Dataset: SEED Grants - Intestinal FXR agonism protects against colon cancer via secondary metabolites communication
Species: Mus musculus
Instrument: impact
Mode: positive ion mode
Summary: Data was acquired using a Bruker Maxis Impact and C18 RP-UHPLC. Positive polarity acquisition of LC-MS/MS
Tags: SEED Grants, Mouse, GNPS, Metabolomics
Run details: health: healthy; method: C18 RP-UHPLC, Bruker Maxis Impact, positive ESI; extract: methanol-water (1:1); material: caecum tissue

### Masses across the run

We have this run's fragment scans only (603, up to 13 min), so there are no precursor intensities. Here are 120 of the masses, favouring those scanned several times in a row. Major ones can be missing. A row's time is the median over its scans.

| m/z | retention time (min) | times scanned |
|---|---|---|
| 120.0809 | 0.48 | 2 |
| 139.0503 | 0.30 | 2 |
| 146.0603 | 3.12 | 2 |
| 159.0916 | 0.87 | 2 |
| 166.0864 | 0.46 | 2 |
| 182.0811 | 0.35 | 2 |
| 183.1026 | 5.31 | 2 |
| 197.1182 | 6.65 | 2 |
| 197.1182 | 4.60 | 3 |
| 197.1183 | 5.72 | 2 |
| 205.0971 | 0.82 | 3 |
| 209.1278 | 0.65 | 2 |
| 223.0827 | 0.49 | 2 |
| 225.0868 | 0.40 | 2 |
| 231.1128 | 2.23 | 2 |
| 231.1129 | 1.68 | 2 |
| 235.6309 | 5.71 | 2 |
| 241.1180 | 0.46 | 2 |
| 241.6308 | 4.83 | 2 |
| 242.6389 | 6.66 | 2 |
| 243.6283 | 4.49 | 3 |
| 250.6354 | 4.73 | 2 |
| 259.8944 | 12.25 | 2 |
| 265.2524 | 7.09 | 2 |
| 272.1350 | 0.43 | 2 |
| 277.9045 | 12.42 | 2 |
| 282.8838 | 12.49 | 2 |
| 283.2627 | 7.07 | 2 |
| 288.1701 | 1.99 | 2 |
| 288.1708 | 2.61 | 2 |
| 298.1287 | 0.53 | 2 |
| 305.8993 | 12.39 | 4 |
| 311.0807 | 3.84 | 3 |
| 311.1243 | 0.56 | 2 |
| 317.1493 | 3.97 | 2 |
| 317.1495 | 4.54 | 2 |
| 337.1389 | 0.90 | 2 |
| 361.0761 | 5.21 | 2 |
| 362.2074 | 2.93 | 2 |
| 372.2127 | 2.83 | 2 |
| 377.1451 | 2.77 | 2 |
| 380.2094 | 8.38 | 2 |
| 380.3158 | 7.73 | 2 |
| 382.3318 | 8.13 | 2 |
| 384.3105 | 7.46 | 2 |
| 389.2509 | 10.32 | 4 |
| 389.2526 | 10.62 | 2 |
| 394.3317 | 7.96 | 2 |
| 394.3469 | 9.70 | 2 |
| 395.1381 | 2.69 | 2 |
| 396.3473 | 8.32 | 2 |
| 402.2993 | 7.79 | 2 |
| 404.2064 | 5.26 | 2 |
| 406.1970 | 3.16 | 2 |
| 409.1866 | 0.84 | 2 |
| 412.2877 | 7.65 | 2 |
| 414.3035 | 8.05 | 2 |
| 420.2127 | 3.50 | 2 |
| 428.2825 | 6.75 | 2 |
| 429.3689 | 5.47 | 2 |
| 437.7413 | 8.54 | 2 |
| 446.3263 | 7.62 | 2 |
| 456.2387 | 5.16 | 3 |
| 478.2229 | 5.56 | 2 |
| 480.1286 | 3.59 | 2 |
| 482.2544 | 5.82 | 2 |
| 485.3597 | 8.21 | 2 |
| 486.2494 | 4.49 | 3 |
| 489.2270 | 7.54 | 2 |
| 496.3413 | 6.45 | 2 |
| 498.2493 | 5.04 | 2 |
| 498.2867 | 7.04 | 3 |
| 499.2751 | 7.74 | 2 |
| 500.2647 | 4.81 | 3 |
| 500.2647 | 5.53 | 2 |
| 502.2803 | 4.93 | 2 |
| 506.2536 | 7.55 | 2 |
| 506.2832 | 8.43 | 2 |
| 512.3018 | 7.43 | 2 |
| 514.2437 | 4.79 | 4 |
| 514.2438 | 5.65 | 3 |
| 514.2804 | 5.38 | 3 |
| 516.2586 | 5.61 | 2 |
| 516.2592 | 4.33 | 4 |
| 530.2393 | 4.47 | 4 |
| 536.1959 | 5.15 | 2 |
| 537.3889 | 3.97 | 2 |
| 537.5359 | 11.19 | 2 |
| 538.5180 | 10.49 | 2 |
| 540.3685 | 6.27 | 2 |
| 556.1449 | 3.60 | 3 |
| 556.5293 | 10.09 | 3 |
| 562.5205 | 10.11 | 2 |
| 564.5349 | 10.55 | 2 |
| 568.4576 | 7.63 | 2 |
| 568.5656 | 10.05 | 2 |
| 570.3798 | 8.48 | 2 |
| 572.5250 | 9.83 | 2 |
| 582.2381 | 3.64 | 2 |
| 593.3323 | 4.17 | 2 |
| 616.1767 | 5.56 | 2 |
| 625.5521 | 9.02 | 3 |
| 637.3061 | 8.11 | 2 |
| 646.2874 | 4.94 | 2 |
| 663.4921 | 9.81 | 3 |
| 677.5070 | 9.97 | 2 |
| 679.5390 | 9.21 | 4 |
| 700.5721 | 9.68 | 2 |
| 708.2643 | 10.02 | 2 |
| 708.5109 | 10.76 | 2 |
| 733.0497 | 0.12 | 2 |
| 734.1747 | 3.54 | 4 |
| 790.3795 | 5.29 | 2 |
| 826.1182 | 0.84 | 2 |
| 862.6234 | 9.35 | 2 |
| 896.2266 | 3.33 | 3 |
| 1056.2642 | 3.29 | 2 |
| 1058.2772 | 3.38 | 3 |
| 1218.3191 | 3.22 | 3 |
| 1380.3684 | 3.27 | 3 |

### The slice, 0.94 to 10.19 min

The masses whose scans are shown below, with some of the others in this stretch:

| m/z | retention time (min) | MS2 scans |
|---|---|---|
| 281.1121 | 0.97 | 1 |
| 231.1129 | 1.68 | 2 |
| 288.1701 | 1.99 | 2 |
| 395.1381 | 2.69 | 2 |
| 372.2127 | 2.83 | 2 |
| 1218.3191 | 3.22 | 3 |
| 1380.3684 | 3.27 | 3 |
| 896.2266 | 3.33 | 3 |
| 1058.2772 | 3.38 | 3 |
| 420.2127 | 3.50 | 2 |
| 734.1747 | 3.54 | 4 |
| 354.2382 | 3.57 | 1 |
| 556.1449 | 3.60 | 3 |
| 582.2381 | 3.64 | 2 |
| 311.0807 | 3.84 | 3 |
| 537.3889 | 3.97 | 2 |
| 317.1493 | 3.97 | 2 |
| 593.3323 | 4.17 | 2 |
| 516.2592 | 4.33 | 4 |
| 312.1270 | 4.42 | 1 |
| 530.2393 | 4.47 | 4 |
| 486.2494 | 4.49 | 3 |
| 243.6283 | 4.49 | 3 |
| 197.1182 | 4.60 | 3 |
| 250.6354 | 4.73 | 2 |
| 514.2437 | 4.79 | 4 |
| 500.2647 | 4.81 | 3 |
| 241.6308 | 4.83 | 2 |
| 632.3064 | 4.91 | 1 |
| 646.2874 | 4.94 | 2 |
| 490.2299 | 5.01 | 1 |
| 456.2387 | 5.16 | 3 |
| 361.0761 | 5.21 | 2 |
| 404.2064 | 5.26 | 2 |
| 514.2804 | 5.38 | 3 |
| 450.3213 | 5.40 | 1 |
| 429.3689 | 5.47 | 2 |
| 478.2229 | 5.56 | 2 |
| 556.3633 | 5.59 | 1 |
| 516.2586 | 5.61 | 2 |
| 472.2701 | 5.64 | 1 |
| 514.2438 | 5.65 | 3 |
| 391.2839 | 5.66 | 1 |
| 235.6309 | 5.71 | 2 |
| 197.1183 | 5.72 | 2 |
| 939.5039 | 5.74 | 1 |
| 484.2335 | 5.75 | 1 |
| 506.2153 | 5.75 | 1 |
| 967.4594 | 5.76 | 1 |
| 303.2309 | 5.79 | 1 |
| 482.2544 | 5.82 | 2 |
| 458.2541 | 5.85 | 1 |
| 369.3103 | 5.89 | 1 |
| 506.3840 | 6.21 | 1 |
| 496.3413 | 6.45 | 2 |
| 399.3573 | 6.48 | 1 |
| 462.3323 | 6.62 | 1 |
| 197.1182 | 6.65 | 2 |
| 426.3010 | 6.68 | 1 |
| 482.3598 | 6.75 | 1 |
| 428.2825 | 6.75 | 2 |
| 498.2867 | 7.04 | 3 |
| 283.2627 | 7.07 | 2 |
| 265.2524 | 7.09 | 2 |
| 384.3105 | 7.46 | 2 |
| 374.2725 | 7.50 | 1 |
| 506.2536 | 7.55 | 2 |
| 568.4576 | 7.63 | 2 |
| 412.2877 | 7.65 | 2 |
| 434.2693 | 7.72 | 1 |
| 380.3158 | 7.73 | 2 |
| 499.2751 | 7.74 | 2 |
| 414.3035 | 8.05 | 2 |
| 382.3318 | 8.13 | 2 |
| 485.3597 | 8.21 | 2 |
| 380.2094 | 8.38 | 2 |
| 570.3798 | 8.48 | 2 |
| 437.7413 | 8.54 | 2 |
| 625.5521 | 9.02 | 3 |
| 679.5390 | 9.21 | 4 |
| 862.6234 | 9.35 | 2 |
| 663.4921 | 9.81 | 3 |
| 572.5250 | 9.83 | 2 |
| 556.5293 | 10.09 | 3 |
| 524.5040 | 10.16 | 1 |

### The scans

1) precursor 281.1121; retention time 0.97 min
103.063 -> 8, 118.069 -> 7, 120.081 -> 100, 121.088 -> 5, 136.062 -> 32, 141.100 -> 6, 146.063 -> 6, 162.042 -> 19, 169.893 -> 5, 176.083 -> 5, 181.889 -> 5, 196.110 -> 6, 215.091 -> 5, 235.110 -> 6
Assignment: Fragments with one fitting formula: 136.062 C5H6N5+, 120.081 C8H10N+. Often a marker: 136.062 (protonated adenine), 120.081 (phenylalanine immonium); isomers are possible.

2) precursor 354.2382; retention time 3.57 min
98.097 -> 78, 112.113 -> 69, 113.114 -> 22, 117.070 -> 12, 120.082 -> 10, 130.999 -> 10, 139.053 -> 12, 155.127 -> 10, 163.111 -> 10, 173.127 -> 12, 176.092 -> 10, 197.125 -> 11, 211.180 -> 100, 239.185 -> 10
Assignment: Best ion formula, uncertain: C18H32N3O4+. Confidence 0.61.
Peak formulas, by exact mass:
211.180 C12H23N2O+ (C6H9NO3 lost)
176.092 C7H14NO4+ (C11H18N2 lost)
120.082 C8H10N+
117.070 C9H9+
112.113 C7H14N+

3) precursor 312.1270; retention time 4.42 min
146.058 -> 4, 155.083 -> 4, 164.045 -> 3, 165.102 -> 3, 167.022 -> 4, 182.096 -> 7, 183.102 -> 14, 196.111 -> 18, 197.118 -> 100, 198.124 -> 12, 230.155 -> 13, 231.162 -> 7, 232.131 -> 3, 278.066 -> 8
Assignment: Tentative formulas, best first: C15H22NO4S+, score 0.08.

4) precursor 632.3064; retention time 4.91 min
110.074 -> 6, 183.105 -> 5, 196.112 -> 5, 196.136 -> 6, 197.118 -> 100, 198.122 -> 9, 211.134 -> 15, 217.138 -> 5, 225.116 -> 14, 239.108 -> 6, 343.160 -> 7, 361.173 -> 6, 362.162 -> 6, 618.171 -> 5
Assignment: Best ion formula, uncertain: C33H46NO11+. Confidence 0.54.
Peak formulas, by exact mass:
343.160 C13H27O10+
197.118 C11H17O3+
196.112 C14H14N+

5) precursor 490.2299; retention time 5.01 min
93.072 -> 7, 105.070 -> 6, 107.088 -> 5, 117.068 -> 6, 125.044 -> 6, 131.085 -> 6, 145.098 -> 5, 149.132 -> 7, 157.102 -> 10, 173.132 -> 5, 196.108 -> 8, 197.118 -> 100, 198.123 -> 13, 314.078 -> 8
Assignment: Fragments with one fitting formula: 149.132 C11H17+, 131.085 C10H11+, 105.070 C8H9+.

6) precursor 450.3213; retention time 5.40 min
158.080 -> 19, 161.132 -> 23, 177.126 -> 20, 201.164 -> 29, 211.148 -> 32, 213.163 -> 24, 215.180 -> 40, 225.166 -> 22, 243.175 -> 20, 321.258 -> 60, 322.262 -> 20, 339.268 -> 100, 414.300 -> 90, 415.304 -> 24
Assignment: [M+H]+ of C26H43NO5, probably Glycoursodeoxycholic acid, CC(CCC(=O)NCC(=O)O)C1CCC2C3C(O)CC4CC(O)CCC4(C)C3CCC12C. Confidence 0.82.
Peak formulas, by exact mass:
414.300 C26H40NO3+ (2 H2O lost)
339.268 C24H35O+
321.258 C24H33+
243.175 C17H23O+
215.180 C16H23+
213.163 C16H21+
211.148 C16H19+
201.164 C15H21+
161.132 C12H17+
Candidates for C26H43NO5 [M+H]+, with the chance of each:
0.82 Glycoursodeoxycholic acid, CC(CCC(=O)NCC(=O)O)C1CCC2C3C(O)CC4CC(O)CCC4(C)C3CCC12C
0.03 glycodeoxycholic acid, CC(CCC(=O)NCC(=O)O)C1CCC2C3CCC4CC(O)CCC4(C)C3CC(O)C12C
0.15 something else

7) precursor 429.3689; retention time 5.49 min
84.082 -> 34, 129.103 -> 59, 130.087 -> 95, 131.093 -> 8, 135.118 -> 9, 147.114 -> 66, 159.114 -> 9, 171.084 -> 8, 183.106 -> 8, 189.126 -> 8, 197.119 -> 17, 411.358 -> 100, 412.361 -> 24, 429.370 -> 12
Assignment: [M+H]+ of C24H48N2O4; a weak lead is 6-amino-2-(12-hydroxyoctadecanoylamino)hexanoic acid, CCCCCCC(O)CCCCCCCCCCC(=O)NC(CCCCN)C(=O)O or something close to it. A better scan would help confirm this. Confidence 0.52.
Peak formulas, by exact mass:
429.370 C24H49N2O4+ (precursor)
411.358 C24H47N2O3+ (H2O lost)
159.114 C7H15N2O2+
147.114 C6H15N2O2+
130.087 C6H12NO2+
129.103 C6H13N2O+
84.082 C5H10N+
Candidates for C24H48N2O4 [M+H]+, with the chance of each:
0.23 6-amino-2-(12-hydroxyoctadecanoylamino)hexanoic acid, CCCCCCC(O)CCCCCCCCCCC(=O)NC(CCCCN)C(=O)O
0.03 CCCCCCC(O)CCCCCCCCCCC(=O)NCCCCC(N)C(=O)O (in silico)
0.74 something else

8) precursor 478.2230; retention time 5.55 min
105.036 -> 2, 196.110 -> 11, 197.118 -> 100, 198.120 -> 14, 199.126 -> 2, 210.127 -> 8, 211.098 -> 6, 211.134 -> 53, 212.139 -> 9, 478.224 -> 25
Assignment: No confident match or formula.

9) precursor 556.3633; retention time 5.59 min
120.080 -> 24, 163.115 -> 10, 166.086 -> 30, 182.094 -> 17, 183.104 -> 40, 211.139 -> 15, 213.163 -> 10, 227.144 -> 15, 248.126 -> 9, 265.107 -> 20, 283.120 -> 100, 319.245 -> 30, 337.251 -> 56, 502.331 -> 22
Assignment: [M+H]+ of C33H49NO6; probably Phe-CA, CC(CCC(=O)NC(Cc1ccccc1)C(=O)O)C1CCC2C3C(O)CC4CC(O)CCC4(C)C3CC(O)C12C or a near isomer. Confidence 0.77. Likely class: Steroids and steroid derivatives.
Peak formulas, by exact mass:
502.331 C33H44NO3+ (3 H2O lost)
283.120 C17H17NO3+•
265.107 C14H17O5+
227.144 C16H19O+
213.163 C16H21+
183.104 C13H13N+•
182.094 C10H14O3+•
166.086 C9H12NO2+
120.080 C8H10N+
Candidates for C33H49NO6 [M+H]+, with the chance of each:
0.15 Phe-CA, CC(CCC(=O)NC(Cc1ccccc1)C(=O)O)C1CCC2C3C(O)CC4CC(O)CCC4(C)C3CC(O)C12C
0.85 something else

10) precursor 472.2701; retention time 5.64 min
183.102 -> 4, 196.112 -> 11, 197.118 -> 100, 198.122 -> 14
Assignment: Best ion formula, uncertain: C27H38NO6+. A better scan would help confirm this. Confidence 0.75.
Peak formulas, by exact mass:
197.118 C11H17O3+
196.112 C14H14N+
183.102 C10H15O3+
Candidates for C27H34O6 [M+NH4]+, with the chance of each:
0.17 C=C1CCC2C(C)(CO)C(O)CCC2(C)C1CC=C1C(=O)OCC1OC(=O)c1ccccc1
0.83 something else

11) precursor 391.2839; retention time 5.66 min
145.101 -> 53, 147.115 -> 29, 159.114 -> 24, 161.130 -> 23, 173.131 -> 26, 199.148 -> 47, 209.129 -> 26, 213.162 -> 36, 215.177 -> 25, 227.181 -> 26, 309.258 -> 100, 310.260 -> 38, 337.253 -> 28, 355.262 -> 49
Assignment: The ion is C24H39O4+. A better scan would help confirm this.

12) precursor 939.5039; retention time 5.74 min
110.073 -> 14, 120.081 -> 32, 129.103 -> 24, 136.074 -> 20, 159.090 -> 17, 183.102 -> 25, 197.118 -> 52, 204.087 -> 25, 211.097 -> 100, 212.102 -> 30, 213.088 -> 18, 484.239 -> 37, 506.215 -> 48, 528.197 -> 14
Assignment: Fragments with one fitting formula: 120.081 C8H10N+. Often a marker: 120.081 (phenylalanine immonium); isomers are possible.

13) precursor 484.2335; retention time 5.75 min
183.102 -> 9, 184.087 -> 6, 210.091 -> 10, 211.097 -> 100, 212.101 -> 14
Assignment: [M+H]+ of C28H29N5O3; a weak lead is CN(C(=O)Oc1cccc(-c2ccc(N3CCOCC3)cc2)c1)C1(c2ccnc(C#N)n2)CCCC1 or something close to it. Confidence 0.51.
Peak formulas, by exact mass:
211.097 C12H11N4+
210.091 C14H12NO+
184.087 C11H10N3+
183.102 C10H15O3+

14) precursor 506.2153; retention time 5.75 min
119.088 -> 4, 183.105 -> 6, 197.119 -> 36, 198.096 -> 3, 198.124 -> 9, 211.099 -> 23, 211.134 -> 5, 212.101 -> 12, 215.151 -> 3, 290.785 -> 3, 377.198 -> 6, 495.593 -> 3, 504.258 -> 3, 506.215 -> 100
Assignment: Appears at about the same time as scan 13, and the two masses fit one molecule, C28H29N5O3, as [M+H]+ there and [M+Na]+ here. The ion is then C28H29N5NaO3+.
Peak formulas, by exact mass:
506.215 C28H29N5NaO3+ (precursor)
215.151 C12H20N2Na+
212.101 C7H15N3NaO3+
211.134 C12H19O3+
211.099 C12H11N4+
198.096 C5H13N5NaO2+
197.119 C14H15N+•
183.105 C13H13N+•

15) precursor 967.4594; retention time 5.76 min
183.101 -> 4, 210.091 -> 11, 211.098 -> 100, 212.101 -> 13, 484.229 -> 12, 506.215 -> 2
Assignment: Comes out with scan 13, and together they fit one molecule, C28H29N5O3, as [M+H]+ there and [2M+H]+ here. The ion is then C56H59N10O6+.
Peak formulas, by exact mass:
484.229 C23H30N7O5+
211.098 C12H11N4+
210.091 C14H12NO+

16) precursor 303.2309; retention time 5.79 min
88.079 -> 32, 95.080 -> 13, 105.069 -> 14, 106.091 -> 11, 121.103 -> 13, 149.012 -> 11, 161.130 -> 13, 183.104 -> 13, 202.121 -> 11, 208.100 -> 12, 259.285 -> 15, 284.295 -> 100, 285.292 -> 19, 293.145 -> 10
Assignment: Best ion formula, uncertain: C20H31O2+. A better scan would help confirm this.

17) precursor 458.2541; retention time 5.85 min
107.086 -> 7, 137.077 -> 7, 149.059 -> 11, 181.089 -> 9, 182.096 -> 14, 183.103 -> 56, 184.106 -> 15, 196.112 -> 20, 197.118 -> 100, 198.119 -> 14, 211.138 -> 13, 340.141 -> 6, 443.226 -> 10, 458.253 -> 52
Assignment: Best ion formula, uncertain: C26H36NO6+. A better scan would help confirm this.

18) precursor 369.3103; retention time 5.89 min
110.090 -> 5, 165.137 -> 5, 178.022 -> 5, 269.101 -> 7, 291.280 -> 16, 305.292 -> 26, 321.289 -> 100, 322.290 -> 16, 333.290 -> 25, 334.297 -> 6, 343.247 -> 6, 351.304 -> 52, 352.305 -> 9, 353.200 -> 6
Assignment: Best ion formula, uncertain: C21H41N2O3+. A better scan would help confirm this. Confidence 0.83.
Peak formulas, by exact mass:
333.290 C21H37N2O+ (2 H2O lost)
321.289 C20H37N2O+ (CH4O2 lost)
291.280 C19H35N2+ (C2H6O3 lost)

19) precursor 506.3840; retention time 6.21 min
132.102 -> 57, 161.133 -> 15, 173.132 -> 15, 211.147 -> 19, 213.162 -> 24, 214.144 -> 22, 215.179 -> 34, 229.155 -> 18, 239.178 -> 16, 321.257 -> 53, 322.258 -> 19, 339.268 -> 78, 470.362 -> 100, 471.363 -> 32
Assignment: Best ion formula, uncertain: C30H52NO5+. This ion alone may not settle the call.

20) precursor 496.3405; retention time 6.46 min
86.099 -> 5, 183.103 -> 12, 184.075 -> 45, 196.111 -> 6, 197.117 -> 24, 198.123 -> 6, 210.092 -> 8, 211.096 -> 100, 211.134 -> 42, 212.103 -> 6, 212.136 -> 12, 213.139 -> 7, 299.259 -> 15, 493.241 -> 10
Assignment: The ion is C24H51NO7P+. A better scan would help confirm this. Confidence 0.97.
Peak formulas, by exact mass:
299.259 C18H35O3+ (C6H16NO4P lost)
211.096 C11H15O4+
197.117 C11H17O3+
184.075 C12H10NO+
183.103 C13H13N+•

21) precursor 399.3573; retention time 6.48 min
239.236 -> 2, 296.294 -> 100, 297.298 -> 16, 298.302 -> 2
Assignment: The ion is C23H47N2O3+.

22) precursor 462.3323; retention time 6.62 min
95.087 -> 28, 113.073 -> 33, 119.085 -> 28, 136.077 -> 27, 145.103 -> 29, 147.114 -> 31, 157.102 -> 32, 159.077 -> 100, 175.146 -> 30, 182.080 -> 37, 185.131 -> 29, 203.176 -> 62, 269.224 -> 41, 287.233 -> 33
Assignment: Best ion formula, uncertain: C26H44N3O4+. A better scan would help confirm this.

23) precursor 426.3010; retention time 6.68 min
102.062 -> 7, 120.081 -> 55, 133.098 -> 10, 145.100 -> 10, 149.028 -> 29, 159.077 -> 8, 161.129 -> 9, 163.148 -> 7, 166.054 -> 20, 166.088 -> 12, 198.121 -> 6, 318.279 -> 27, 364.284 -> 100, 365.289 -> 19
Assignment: The ion is C27H40NO3+. A better scan would help confirm this.

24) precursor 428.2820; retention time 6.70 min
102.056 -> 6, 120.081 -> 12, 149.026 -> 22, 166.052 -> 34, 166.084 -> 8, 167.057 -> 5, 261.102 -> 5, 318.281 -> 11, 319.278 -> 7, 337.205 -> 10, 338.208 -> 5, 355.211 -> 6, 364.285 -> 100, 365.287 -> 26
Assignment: Likely formula C23H41NO4S ([M+H]+, ion C23H42NO4S+). A better scan would help confirm this. Confidence 0.86.
Peak formulas, by exact mass:
364.285 C22H38NO3+ (CH4OS lost)
149.026 C5H9O3S+
120.081 C8H10N+

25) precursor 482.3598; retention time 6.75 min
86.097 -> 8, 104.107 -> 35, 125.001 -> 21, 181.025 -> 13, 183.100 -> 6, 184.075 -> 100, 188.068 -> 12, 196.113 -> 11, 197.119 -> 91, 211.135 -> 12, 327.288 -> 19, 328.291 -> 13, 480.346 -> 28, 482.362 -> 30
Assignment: The ion is C24H53NO6P+.

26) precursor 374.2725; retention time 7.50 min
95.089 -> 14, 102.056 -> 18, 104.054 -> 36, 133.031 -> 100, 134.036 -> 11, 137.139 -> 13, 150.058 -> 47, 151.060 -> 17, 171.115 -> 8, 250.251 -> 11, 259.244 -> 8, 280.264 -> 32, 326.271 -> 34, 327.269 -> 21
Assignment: Likely formula C20H39NO3S ([M+H]+, ion C20H40NO3S+). Confidence 0.87. Likely class: Carboxylic acids and derivatives. A better scan would help confirm this.
Peak formulas, by exact mass:
280.264 C18H34NO+ (C2H6O2S lost)
150.058 C5H12NO2S+
133.031 C5H9O2S+
104.054 C4H10NS+
102.056 C4H8NO2+

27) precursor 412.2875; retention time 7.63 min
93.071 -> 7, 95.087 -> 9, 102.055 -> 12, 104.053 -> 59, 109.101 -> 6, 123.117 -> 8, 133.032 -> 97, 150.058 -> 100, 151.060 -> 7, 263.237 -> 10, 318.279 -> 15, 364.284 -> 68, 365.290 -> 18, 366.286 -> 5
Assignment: Tentatively the lipid FA 18:2 amide of methionine (C23H41NO3S, [M+H]+). Confidence 0.60.
Peak formulas, by exact mass:
364.284 C22H38NO3+ (CH4S lost)
318.279 C21H36NO+ (C2H6O2S lost)
263.237 C18H31O+ (C5H11NO2S lost)
150.058 C5H12NO2S+
133.032 C5H9O2S+
123.117 C9H15+
109.101 C8H13+
104.053 C4H10NS+
102.055 C4H8NO2+
93.071 C7H9+

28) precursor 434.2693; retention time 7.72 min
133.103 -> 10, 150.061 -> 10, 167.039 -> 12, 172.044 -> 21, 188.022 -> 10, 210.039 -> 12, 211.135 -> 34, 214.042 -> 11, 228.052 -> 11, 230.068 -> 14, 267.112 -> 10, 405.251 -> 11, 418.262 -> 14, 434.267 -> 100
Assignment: Elutes with scan 27, and together they fit one molecule, C23H41NO3S, as [M+H]+ there and [M+Na]+ here. That would make the ion C23H41NNaO3S+.

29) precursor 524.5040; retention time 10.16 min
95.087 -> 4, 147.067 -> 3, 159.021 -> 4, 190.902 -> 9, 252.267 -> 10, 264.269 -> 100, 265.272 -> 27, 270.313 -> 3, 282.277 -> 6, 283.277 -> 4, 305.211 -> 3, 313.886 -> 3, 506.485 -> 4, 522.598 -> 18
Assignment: Tentatively the lipid Cer 33:1;O2 (C33H65NO3, [M+H]+). A better scan would help confirm this. Confidence 0.63.
Peak formulas, by exact mass:
264.269 C18H34N+

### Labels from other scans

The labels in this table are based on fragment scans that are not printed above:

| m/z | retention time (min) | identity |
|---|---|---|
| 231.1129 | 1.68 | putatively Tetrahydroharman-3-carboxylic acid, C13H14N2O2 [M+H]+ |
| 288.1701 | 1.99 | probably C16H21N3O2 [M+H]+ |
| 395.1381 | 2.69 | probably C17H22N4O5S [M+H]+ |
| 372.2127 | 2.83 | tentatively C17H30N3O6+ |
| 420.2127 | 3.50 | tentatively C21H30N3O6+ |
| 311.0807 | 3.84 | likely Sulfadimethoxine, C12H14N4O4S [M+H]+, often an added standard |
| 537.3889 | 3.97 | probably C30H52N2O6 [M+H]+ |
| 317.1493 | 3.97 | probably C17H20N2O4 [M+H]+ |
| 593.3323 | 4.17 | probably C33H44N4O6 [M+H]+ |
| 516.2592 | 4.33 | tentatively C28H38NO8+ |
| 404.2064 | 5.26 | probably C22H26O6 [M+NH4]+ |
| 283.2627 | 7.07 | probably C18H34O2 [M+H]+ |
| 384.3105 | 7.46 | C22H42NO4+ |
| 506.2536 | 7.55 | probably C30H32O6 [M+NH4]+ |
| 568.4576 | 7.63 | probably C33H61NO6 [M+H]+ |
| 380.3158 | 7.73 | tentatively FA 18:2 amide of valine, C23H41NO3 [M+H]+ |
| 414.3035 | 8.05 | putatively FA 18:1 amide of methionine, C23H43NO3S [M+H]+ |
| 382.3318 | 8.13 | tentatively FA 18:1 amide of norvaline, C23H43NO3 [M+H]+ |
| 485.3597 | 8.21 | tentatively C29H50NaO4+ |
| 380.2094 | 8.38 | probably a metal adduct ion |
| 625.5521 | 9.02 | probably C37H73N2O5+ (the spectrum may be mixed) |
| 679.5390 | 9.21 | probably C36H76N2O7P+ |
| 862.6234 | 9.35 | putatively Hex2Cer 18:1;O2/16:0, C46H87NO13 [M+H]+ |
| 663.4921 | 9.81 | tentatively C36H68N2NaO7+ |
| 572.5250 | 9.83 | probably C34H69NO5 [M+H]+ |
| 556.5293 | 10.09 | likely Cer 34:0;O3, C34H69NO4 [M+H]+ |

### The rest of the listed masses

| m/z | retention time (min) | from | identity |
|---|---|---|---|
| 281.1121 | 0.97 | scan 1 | unlabelled |
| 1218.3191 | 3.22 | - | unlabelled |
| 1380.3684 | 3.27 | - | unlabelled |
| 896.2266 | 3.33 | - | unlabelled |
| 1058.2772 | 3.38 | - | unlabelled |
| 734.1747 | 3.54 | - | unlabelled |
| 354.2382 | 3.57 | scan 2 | tentatively C18H32N3O4+ |
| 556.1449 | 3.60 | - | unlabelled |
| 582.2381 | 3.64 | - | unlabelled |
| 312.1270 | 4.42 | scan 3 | unlabelled |
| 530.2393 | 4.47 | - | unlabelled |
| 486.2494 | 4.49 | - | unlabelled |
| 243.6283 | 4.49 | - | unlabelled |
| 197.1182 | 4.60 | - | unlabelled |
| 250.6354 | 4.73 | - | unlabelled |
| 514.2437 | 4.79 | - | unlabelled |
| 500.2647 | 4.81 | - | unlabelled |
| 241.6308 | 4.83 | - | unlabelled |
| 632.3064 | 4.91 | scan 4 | tentatively C33H46NO11+ |
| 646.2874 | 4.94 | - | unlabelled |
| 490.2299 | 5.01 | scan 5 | unlabelled |
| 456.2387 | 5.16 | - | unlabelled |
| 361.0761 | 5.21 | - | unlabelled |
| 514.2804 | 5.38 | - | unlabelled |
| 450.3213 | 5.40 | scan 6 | likely Glycoursodeoxycholic acid, C26H43NO5 [M+H]+ |
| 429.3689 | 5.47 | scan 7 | tentatively 6-amino-2-(12-hydroxyoctadecanoylamino)hexanoic acid or an isomer, C24H48N2O4 [M+H]+ |
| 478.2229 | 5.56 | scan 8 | unlabelled |
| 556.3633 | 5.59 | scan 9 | likely Phe-CA or an isomer, C33H49NO6 [M+H]+ |
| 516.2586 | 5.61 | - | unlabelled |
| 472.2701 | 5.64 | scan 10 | tentatively C27H38NO6+ |
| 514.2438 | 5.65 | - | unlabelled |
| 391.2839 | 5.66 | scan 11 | probably C24H39O4+ |
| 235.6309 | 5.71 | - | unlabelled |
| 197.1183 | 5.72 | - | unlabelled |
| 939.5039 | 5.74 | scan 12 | unlabelled |
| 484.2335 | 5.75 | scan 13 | tentatively CN(C(=O)Oc1cccc(-c2ccc(N3CCOCC3)cc2)c1)C1(c2ccnc(C#N)n2)CCCC1 or an isomer, C28H29N5O3 [M+H]+ |
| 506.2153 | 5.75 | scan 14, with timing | probably [M+Na]+ of the molecule that gives 484.2335 (C28H29N5O3) |
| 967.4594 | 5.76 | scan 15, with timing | probably [2M+H]+ of the molecule that gives 484.2335 (C28H29N5O3) |
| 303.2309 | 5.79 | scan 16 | tentatively C20H31O2+ |
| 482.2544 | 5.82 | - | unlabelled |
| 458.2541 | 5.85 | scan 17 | tentatively C26H36NO6+ |
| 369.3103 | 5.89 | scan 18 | tentatively C21H41N2O3+ |
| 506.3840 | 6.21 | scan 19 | tentatively C30H52NO5+ |
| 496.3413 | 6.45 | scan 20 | probably C24H51NO7P+ |
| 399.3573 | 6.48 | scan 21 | probably C23H47N2O3+ |
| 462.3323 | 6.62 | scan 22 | tentatively C26H44N3O4+ |
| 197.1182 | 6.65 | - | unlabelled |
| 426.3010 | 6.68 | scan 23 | probably C27H40NO3+ |
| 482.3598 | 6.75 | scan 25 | probably C24H53NO6P+ |
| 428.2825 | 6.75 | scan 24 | probably C23H41NO4S [M+H]+ |
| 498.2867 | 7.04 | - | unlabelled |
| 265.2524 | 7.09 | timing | probably [M+H-H2O]+ of the molecule that gives 283.2627 (C18H34O2) |
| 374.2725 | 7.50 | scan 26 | probably C20H39NO3S [M+H]+ |
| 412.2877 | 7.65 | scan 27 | tentatively FA 18:2 amide of methionine, C23H41NO3S [M+H]+ |
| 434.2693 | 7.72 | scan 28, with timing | probably [M+Na]+ of the molecule that gives 412.2877 (tentatively FA 18:2 amide of methionine) |
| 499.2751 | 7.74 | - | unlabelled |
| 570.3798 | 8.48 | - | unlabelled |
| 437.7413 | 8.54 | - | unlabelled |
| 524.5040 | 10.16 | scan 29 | tentatively Cer 33:1;O2, C33H65NO3 [M+H]+ |

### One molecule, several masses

- At 5.75 min, 3 masses probably come from one molecule, tentatively CN(C(=O)Oc1cccc(-c2ccc(N3CCOCC3)cc2)c1)C1(c2ccnc(C#N)n2)CCCC1 or an isomer (C28H29N5O3): 484.2335 [M+H]+, 506.2153 [M+Na]+ and 967.4594 [2M+H]+.
- At 7.07 min, 2 masses probably come from one molecule, C18H34O2: 283.2627 [M+H]+ and 265.2524 [M+H-H2O]+.
- At 7.65 min, 2 masses probably come from one molecule, tentatively FA 18:2 amide of methionine (C23H41NO3S): 412.2877 [M+H]+ and 434.2693 [M+Na]+.